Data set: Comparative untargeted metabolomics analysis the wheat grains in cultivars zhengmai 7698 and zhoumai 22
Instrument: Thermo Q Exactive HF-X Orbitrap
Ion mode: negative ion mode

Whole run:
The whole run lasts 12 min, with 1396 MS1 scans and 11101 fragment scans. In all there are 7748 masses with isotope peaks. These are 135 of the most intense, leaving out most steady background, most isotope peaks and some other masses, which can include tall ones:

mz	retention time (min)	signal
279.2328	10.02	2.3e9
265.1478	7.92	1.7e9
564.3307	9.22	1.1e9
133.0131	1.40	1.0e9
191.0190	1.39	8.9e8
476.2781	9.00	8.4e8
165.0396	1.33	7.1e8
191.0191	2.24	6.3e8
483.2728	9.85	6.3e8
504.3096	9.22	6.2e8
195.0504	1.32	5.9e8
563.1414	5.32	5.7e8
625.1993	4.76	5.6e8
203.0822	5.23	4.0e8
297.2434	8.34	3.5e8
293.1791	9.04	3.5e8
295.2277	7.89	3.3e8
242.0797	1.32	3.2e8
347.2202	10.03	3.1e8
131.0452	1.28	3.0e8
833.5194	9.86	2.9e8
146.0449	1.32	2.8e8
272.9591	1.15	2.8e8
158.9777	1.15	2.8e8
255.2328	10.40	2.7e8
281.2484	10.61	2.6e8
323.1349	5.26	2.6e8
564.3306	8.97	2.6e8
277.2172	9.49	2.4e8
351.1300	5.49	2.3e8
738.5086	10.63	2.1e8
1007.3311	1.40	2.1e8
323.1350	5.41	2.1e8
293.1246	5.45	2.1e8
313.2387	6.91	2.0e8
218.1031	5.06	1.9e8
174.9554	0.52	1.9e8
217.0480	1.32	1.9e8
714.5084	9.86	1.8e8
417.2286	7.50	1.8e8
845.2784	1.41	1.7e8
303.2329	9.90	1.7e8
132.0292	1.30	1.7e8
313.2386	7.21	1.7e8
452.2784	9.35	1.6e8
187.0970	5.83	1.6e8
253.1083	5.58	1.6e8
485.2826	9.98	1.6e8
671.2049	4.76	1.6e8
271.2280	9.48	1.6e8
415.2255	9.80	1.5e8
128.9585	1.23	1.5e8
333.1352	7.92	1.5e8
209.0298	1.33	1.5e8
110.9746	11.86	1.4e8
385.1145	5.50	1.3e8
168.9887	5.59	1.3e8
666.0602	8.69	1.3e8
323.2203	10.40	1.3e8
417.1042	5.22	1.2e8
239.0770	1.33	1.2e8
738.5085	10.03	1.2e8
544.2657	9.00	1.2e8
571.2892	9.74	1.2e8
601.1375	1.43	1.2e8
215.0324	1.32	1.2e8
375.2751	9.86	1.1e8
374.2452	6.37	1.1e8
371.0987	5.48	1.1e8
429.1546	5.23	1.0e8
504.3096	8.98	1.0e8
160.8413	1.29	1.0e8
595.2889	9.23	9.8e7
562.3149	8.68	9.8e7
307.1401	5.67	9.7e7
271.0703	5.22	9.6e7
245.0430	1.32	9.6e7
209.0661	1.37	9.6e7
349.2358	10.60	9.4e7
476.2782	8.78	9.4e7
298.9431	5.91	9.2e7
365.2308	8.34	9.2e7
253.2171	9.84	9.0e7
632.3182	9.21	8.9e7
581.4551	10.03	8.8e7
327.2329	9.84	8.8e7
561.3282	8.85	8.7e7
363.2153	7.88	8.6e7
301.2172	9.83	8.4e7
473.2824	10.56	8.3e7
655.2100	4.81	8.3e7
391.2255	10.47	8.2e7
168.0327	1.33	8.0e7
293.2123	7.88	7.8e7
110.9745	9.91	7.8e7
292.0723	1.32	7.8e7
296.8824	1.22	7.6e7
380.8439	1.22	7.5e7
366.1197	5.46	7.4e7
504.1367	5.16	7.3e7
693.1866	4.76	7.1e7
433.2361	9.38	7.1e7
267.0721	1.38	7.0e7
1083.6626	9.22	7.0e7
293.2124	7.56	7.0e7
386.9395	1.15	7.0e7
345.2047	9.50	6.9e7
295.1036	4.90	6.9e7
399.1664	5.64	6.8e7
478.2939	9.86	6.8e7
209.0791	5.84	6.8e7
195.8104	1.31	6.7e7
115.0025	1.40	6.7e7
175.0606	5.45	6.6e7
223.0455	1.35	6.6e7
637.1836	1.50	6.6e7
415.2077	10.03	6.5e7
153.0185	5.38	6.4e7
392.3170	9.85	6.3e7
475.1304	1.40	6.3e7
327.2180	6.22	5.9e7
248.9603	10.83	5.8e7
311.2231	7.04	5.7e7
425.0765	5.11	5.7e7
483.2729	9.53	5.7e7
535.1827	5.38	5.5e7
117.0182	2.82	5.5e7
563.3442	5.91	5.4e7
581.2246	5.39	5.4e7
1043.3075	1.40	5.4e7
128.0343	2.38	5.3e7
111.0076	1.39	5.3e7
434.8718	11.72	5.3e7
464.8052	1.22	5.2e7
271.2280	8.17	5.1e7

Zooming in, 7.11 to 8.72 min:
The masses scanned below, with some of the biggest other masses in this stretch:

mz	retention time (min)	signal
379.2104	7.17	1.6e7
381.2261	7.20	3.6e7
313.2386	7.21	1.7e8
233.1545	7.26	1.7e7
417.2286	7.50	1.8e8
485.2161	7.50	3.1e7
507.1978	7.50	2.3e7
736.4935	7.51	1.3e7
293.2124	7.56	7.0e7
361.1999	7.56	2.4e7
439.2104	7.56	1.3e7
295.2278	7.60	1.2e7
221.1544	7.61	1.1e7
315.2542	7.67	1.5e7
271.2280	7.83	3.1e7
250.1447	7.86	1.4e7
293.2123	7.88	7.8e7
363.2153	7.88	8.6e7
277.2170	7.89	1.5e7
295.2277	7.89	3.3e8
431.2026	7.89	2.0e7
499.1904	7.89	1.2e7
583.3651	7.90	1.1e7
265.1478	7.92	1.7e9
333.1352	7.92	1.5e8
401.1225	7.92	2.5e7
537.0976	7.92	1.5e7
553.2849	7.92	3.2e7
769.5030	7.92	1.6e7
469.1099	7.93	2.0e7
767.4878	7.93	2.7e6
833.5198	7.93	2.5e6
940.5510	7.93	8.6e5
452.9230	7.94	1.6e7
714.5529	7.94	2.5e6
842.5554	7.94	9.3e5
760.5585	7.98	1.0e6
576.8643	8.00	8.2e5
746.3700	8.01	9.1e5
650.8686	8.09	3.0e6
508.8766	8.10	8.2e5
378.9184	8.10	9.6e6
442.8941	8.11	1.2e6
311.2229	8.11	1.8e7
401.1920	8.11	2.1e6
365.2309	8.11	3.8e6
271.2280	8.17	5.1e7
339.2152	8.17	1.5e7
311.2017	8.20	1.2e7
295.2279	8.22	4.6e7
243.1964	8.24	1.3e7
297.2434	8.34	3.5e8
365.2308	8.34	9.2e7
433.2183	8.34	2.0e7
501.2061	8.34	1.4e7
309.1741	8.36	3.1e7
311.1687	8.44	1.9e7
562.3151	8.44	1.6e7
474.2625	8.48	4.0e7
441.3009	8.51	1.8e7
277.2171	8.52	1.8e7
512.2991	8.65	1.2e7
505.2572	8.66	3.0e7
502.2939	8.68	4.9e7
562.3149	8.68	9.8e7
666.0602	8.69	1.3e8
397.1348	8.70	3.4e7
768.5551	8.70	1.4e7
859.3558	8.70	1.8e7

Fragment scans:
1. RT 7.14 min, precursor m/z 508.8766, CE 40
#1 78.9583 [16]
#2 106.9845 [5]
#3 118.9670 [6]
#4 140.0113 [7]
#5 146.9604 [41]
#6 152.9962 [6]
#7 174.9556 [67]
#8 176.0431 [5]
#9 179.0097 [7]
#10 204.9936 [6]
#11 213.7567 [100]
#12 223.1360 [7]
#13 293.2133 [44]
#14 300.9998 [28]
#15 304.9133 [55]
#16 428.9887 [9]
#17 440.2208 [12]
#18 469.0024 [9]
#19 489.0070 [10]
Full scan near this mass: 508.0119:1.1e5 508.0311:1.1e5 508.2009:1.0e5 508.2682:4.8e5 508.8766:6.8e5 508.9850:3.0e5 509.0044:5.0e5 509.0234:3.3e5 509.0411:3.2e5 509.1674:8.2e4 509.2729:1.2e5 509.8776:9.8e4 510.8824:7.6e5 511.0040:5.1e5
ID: Likely inorganic or metal-containing ion. This scan alone may not settle the call. The spectrum may be mixed.

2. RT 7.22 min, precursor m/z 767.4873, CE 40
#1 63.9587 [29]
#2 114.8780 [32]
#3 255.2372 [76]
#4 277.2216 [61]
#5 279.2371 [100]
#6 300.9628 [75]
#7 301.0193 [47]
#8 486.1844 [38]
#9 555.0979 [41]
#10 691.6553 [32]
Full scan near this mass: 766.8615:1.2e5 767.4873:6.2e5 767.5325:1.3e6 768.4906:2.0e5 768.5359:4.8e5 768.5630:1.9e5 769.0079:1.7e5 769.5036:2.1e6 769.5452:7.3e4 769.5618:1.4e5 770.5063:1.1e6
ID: Ion formula probably C42H72O10P-. Some main peaks are unassigned, so the spectrum may be mixed. The spectrum may be mixed.

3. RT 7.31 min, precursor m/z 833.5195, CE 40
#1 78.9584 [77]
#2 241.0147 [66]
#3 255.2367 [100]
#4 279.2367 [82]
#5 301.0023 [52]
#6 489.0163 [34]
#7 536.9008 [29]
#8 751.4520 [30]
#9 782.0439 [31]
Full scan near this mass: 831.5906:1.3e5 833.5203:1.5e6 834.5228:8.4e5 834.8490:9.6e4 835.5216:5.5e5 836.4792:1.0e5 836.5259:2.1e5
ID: Composition C43H78O13P-; not identified further. Some main peaks are unassigned, so the spectrum may be mixed.

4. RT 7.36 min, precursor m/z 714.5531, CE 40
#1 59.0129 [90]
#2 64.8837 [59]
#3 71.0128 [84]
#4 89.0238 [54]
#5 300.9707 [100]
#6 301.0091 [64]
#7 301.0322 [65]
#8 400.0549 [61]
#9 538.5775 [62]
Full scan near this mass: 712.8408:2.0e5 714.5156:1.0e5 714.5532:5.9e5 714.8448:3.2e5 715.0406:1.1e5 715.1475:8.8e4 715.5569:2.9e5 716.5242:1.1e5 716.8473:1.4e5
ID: Ion formula probably C40H76NO9-. Some main peaks are unassigned, so the spectrum may be mixed. The spectrum may be mixed.

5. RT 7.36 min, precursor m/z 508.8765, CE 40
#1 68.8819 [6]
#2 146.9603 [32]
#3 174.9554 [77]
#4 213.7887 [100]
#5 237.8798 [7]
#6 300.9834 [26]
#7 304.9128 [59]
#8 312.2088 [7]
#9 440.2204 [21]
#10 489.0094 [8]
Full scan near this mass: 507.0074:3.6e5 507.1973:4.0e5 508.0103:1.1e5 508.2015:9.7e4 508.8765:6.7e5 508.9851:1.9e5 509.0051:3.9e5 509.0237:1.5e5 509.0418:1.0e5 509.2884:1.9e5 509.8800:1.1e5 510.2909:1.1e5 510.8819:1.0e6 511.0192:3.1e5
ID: Likely inorganic or metal-containing ion. The spectrum may be mixed.

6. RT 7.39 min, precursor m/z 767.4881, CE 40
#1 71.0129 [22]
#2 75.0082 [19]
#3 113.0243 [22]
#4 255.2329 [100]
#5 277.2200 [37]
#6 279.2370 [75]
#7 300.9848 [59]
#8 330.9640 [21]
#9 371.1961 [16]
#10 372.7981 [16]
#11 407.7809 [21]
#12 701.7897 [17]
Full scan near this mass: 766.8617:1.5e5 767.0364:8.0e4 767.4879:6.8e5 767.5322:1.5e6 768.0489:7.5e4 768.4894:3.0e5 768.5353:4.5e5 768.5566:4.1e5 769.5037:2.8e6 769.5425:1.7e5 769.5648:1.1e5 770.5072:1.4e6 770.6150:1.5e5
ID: Ion formula probably C42H72O10P-. The spectrum may be mixed.

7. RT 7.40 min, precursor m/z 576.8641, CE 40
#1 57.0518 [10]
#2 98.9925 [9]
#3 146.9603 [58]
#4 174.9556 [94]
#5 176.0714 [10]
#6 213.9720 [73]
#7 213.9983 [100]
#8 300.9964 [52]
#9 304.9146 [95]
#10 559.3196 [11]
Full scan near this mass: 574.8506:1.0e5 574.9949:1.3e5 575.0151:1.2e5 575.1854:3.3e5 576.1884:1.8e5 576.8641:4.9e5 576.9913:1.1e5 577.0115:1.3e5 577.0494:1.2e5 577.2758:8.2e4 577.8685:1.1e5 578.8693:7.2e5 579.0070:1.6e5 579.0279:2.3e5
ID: Likely inorganic or metal-containing ion. This scan alone may not settle the call. The spectrum may be mixed.

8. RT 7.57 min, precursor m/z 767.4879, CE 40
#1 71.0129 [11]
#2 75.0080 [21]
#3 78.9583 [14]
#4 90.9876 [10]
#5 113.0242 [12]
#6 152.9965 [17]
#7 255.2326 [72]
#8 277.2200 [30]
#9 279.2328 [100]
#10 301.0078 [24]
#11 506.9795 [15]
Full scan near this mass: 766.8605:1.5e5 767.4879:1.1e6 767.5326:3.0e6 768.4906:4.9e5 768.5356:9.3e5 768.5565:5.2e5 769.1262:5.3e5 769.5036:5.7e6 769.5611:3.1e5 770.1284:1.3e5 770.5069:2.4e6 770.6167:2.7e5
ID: Ion formula probably C42H72O10P-. The spectrum may be mixed.

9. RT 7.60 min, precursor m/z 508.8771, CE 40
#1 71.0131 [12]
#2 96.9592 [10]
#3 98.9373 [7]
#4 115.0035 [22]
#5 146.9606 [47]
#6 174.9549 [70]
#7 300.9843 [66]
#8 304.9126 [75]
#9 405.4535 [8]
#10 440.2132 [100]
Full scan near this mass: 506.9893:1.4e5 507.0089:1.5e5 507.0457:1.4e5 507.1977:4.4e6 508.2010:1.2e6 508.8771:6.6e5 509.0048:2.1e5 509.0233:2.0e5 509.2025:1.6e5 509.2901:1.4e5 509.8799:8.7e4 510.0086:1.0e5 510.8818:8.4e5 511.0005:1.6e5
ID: Likely inorganic or metal-containing ion. This scan alone may not settle the call. The spectrum may be mixed.

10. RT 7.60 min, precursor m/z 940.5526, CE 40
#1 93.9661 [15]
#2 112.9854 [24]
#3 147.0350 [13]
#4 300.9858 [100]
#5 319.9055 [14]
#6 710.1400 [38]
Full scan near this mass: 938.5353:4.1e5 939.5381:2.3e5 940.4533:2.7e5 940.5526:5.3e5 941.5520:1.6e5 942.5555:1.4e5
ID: Ion formula probably C47H82F3NO12P-. Another ion of the same compound would help confirm this.
Peak formulas, by exact mass: 112.9854 C2F3O2-

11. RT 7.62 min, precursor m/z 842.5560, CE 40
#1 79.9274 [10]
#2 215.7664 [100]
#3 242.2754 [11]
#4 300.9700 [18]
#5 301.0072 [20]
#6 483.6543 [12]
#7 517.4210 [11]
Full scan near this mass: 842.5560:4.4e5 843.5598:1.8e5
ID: Ion formula probably C45H81NO11P-. Some main peaks are unassigned, so the spectrum may be mixed.

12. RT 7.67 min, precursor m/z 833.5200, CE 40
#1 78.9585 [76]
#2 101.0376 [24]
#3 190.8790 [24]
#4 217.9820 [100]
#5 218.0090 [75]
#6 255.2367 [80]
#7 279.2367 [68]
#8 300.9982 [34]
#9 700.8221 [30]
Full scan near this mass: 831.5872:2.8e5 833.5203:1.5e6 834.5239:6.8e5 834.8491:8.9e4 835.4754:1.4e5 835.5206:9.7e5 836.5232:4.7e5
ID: Tentatively the lipid PI 34:2 (C43H79O13P, [M-H]-).

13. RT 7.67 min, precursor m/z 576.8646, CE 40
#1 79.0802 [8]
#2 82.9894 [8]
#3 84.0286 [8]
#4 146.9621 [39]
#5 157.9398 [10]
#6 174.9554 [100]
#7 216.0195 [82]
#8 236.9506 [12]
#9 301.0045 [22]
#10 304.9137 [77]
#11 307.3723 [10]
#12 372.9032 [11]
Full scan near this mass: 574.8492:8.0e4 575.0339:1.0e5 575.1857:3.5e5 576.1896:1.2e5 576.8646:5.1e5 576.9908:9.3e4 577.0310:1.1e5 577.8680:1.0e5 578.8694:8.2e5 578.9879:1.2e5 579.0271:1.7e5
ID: Likely inorganic or metal-containing ion.

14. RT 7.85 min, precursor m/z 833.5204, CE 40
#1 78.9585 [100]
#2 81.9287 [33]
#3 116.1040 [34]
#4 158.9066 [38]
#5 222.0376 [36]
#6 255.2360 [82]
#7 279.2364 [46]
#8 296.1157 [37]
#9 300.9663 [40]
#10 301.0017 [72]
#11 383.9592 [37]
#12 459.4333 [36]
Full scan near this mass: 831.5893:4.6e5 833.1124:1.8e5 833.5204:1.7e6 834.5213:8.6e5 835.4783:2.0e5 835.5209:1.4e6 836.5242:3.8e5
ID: Composition C43H78O13P-; not identified further. This scan alone may not settle the call.

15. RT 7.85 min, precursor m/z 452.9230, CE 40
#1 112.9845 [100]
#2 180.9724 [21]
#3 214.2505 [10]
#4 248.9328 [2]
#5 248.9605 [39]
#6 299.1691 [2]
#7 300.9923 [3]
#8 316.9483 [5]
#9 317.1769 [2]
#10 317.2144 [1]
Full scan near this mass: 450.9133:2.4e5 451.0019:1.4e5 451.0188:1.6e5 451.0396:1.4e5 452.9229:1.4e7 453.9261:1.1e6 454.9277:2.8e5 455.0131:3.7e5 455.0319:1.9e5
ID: Likely inorganic or metal-containing ion.

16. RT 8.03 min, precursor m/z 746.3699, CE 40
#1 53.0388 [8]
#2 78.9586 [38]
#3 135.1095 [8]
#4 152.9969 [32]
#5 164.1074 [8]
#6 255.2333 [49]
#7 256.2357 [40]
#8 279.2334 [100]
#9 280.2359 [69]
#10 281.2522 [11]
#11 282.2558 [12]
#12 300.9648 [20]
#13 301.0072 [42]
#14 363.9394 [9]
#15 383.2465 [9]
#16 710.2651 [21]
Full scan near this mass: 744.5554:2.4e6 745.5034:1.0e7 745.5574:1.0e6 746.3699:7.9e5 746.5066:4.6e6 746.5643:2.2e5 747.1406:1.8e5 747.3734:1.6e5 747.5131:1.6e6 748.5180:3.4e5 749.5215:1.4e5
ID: No annotation. The spectrum may be mixed.

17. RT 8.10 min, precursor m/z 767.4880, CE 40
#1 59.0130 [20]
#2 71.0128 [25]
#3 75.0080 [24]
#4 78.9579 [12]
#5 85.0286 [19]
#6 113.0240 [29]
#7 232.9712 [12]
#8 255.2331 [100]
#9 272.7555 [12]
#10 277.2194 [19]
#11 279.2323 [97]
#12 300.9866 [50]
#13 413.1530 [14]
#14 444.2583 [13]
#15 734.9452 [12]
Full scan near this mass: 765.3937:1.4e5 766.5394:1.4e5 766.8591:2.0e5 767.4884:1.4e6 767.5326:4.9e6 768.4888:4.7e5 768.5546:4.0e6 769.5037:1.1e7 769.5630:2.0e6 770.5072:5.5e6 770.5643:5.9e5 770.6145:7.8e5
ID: Ion formula probably C42H72O10P-. The spectrum may be mixed.

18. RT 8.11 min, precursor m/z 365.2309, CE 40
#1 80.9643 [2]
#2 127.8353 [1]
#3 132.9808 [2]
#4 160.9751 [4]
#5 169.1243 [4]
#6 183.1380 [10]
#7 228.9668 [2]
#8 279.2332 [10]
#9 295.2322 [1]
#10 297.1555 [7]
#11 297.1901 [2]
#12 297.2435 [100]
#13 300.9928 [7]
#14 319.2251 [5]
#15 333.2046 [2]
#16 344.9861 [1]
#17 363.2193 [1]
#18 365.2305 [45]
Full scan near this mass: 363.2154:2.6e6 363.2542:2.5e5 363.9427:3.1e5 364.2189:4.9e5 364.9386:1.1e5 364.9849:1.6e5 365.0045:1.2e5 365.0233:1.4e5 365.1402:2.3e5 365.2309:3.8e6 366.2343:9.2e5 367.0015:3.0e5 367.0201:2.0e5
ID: Composition C19H34NaO5-; not identified further. Another ion of the same compound would help confirm this.

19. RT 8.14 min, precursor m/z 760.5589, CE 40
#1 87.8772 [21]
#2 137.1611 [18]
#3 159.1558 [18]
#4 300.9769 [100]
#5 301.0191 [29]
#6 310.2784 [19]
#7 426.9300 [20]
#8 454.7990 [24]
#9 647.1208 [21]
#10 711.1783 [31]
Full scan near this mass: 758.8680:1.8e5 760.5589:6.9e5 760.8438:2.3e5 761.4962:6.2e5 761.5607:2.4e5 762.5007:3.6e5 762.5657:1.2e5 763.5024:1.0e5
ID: Ion formula probably C41H78NO11-. Another ion of the same compound would help confirm this. Some main peaks are unassigned, so the spectrum may be mixed.

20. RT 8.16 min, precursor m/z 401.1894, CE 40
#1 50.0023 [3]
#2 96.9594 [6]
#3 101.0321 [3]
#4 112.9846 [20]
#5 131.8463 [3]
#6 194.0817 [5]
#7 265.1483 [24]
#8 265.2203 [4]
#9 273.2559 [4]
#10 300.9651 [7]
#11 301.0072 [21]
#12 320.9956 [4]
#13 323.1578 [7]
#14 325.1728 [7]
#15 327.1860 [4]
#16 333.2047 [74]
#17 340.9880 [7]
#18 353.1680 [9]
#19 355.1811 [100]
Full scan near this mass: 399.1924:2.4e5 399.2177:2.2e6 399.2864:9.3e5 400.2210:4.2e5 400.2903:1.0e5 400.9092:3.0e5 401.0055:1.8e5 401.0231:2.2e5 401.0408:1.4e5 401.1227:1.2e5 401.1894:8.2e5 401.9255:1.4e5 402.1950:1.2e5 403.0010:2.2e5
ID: Likely metal adduct ion. The spectrum may be mixed.

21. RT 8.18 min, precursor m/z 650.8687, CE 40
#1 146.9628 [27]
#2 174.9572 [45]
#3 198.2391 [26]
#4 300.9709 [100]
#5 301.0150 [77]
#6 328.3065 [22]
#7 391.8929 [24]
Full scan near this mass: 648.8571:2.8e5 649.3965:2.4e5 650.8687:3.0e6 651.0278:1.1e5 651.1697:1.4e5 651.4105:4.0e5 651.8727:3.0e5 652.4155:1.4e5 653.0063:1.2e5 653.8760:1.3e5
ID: Likely inorganic or metal-containing ion.

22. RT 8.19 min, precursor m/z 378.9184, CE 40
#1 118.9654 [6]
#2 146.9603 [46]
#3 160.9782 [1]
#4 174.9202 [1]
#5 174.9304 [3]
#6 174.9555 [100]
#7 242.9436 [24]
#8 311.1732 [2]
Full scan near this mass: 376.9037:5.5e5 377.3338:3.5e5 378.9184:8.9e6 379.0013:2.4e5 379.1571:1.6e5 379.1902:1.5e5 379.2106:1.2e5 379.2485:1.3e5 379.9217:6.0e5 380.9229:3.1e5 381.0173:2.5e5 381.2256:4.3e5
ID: Likely inorganic or metal-containing ion.

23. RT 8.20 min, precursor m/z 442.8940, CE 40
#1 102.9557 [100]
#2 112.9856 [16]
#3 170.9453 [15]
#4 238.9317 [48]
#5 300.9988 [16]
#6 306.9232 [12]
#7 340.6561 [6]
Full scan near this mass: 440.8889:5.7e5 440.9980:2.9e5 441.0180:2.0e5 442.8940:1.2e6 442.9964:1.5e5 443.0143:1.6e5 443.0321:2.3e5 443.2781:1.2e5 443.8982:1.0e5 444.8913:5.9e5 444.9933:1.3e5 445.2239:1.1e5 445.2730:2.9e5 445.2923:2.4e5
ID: Likely inorganic or metal-containing ion.

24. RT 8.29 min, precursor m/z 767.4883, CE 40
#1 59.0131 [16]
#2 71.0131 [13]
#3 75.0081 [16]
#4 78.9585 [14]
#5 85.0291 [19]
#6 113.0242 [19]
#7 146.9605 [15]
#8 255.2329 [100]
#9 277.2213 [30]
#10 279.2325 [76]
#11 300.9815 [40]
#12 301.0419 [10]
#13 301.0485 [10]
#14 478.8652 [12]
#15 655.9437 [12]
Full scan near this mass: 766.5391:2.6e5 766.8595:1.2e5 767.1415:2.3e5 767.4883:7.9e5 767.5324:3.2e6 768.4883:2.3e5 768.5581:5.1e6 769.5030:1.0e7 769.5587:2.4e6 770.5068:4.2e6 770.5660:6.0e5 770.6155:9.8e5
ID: Ion formula probably C42H72O10P-. The spectrum may be mixed.

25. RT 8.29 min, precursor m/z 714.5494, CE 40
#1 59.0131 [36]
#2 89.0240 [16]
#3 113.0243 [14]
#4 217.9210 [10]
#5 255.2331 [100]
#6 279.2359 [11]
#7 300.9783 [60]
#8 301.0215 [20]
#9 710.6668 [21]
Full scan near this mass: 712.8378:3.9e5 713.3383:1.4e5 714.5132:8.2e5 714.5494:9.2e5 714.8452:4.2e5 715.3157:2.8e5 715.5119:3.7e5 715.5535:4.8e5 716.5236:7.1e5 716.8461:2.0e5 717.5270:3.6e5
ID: Ion formula probably C40H76NO9-. This scan alone may not settle the call. The spectrum may be mixed.

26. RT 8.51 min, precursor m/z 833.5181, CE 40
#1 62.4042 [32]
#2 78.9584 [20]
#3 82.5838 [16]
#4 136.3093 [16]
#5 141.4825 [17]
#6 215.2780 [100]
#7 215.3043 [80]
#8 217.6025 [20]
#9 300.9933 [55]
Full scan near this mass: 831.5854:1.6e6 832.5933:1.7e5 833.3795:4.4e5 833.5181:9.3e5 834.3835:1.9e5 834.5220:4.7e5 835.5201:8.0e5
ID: Ion formula probably C43H78O13P-. This scan alone may not settle the call. Some main peaks are unassigned, so the spectrum may be mixed.

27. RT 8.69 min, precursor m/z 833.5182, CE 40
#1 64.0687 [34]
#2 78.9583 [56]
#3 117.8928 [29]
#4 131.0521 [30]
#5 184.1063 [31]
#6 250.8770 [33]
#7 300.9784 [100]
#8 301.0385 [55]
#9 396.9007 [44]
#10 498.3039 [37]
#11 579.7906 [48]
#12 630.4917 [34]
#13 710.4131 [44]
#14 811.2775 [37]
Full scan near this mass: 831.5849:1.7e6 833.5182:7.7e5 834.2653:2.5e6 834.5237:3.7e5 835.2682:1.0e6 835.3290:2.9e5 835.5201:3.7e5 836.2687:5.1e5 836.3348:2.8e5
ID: Ion formula probably C43H78O13P-. This scan alone may not settle the call. Some main peaks are unassigned, so the spectrum may be mixed. The spectrum may be mixed.

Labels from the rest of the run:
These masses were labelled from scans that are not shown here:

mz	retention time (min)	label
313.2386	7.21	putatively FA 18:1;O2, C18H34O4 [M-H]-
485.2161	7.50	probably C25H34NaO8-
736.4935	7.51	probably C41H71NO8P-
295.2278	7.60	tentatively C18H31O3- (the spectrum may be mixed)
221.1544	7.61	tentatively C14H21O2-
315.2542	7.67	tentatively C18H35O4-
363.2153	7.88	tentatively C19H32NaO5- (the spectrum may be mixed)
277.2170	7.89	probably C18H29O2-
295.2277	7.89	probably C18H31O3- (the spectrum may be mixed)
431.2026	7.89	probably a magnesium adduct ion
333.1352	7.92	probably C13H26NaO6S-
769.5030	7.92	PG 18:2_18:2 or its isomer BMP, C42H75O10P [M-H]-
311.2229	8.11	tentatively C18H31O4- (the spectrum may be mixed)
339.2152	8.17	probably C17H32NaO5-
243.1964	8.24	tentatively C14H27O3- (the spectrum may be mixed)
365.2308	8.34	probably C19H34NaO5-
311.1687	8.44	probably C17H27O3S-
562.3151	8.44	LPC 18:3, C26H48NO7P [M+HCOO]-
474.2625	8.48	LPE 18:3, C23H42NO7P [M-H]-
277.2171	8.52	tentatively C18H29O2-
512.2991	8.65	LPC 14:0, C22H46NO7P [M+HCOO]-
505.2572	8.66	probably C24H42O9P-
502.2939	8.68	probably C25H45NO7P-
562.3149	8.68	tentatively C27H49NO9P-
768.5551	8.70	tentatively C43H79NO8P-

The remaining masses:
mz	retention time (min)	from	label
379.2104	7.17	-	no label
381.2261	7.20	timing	probably [M-H+HCOONa]- of the molecule that gives 313.2386 (putatively FA 18:1;O2)
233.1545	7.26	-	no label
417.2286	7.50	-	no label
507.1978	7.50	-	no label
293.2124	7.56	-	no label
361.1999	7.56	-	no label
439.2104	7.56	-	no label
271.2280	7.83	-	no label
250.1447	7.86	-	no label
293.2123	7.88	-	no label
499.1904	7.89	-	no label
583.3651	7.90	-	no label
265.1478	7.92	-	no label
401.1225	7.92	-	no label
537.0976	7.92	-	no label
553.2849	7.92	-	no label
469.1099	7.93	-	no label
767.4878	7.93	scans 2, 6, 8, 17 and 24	tentatively C42H72O10P- (the spectrum may be mixed)
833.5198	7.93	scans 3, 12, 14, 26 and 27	tentatively PI 34:2, C43H79O13P [M-H]-
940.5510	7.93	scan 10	tentatively C47H82F3NO12P-
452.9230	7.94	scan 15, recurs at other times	probably an inorganic or metal-containing ion (perhaps background, or a peak's tail)
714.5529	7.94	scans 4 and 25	tentatively C40H76NO9- (the spectrum may be mixed)
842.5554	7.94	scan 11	tentatively C45H81NO11P- (the spectrum may be mixed)
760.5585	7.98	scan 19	tentatively C41H78NO11- (the spectrum may be mixed)
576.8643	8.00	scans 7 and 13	probably an inorganic or metal-containing ion
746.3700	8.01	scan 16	no label
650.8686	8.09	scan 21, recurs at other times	probably an inorganic or metal-containing ion (perhaps background, or a peak's tail)
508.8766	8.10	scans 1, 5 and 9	probably an inorganic or metal-containing ion
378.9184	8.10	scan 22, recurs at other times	probably an inorganic or metal-containing ion (perhaps background, or a peak's tail)
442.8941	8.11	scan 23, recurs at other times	probably an inorganic or metal-containing ion (perhaps background, or a peak's tail)
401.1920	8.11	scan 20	probably a metal adduct ion
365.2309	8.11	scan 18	probably C19H34NaO5-
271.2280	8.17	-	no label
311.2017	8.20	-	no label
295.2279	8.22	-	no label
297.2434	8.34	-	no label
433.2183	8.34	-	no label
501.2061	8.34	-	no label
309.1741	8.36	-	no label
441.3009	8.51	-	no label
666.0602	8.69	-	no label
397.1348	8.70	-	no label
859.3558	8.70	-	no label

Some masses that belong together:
- At 7.21 min, 2 masses probably come from one molecule, putatively FA 18:1;O2 (C18H34O4): 313.2386 [M-H]- and 381.2261 [M-H+HCOONa]-.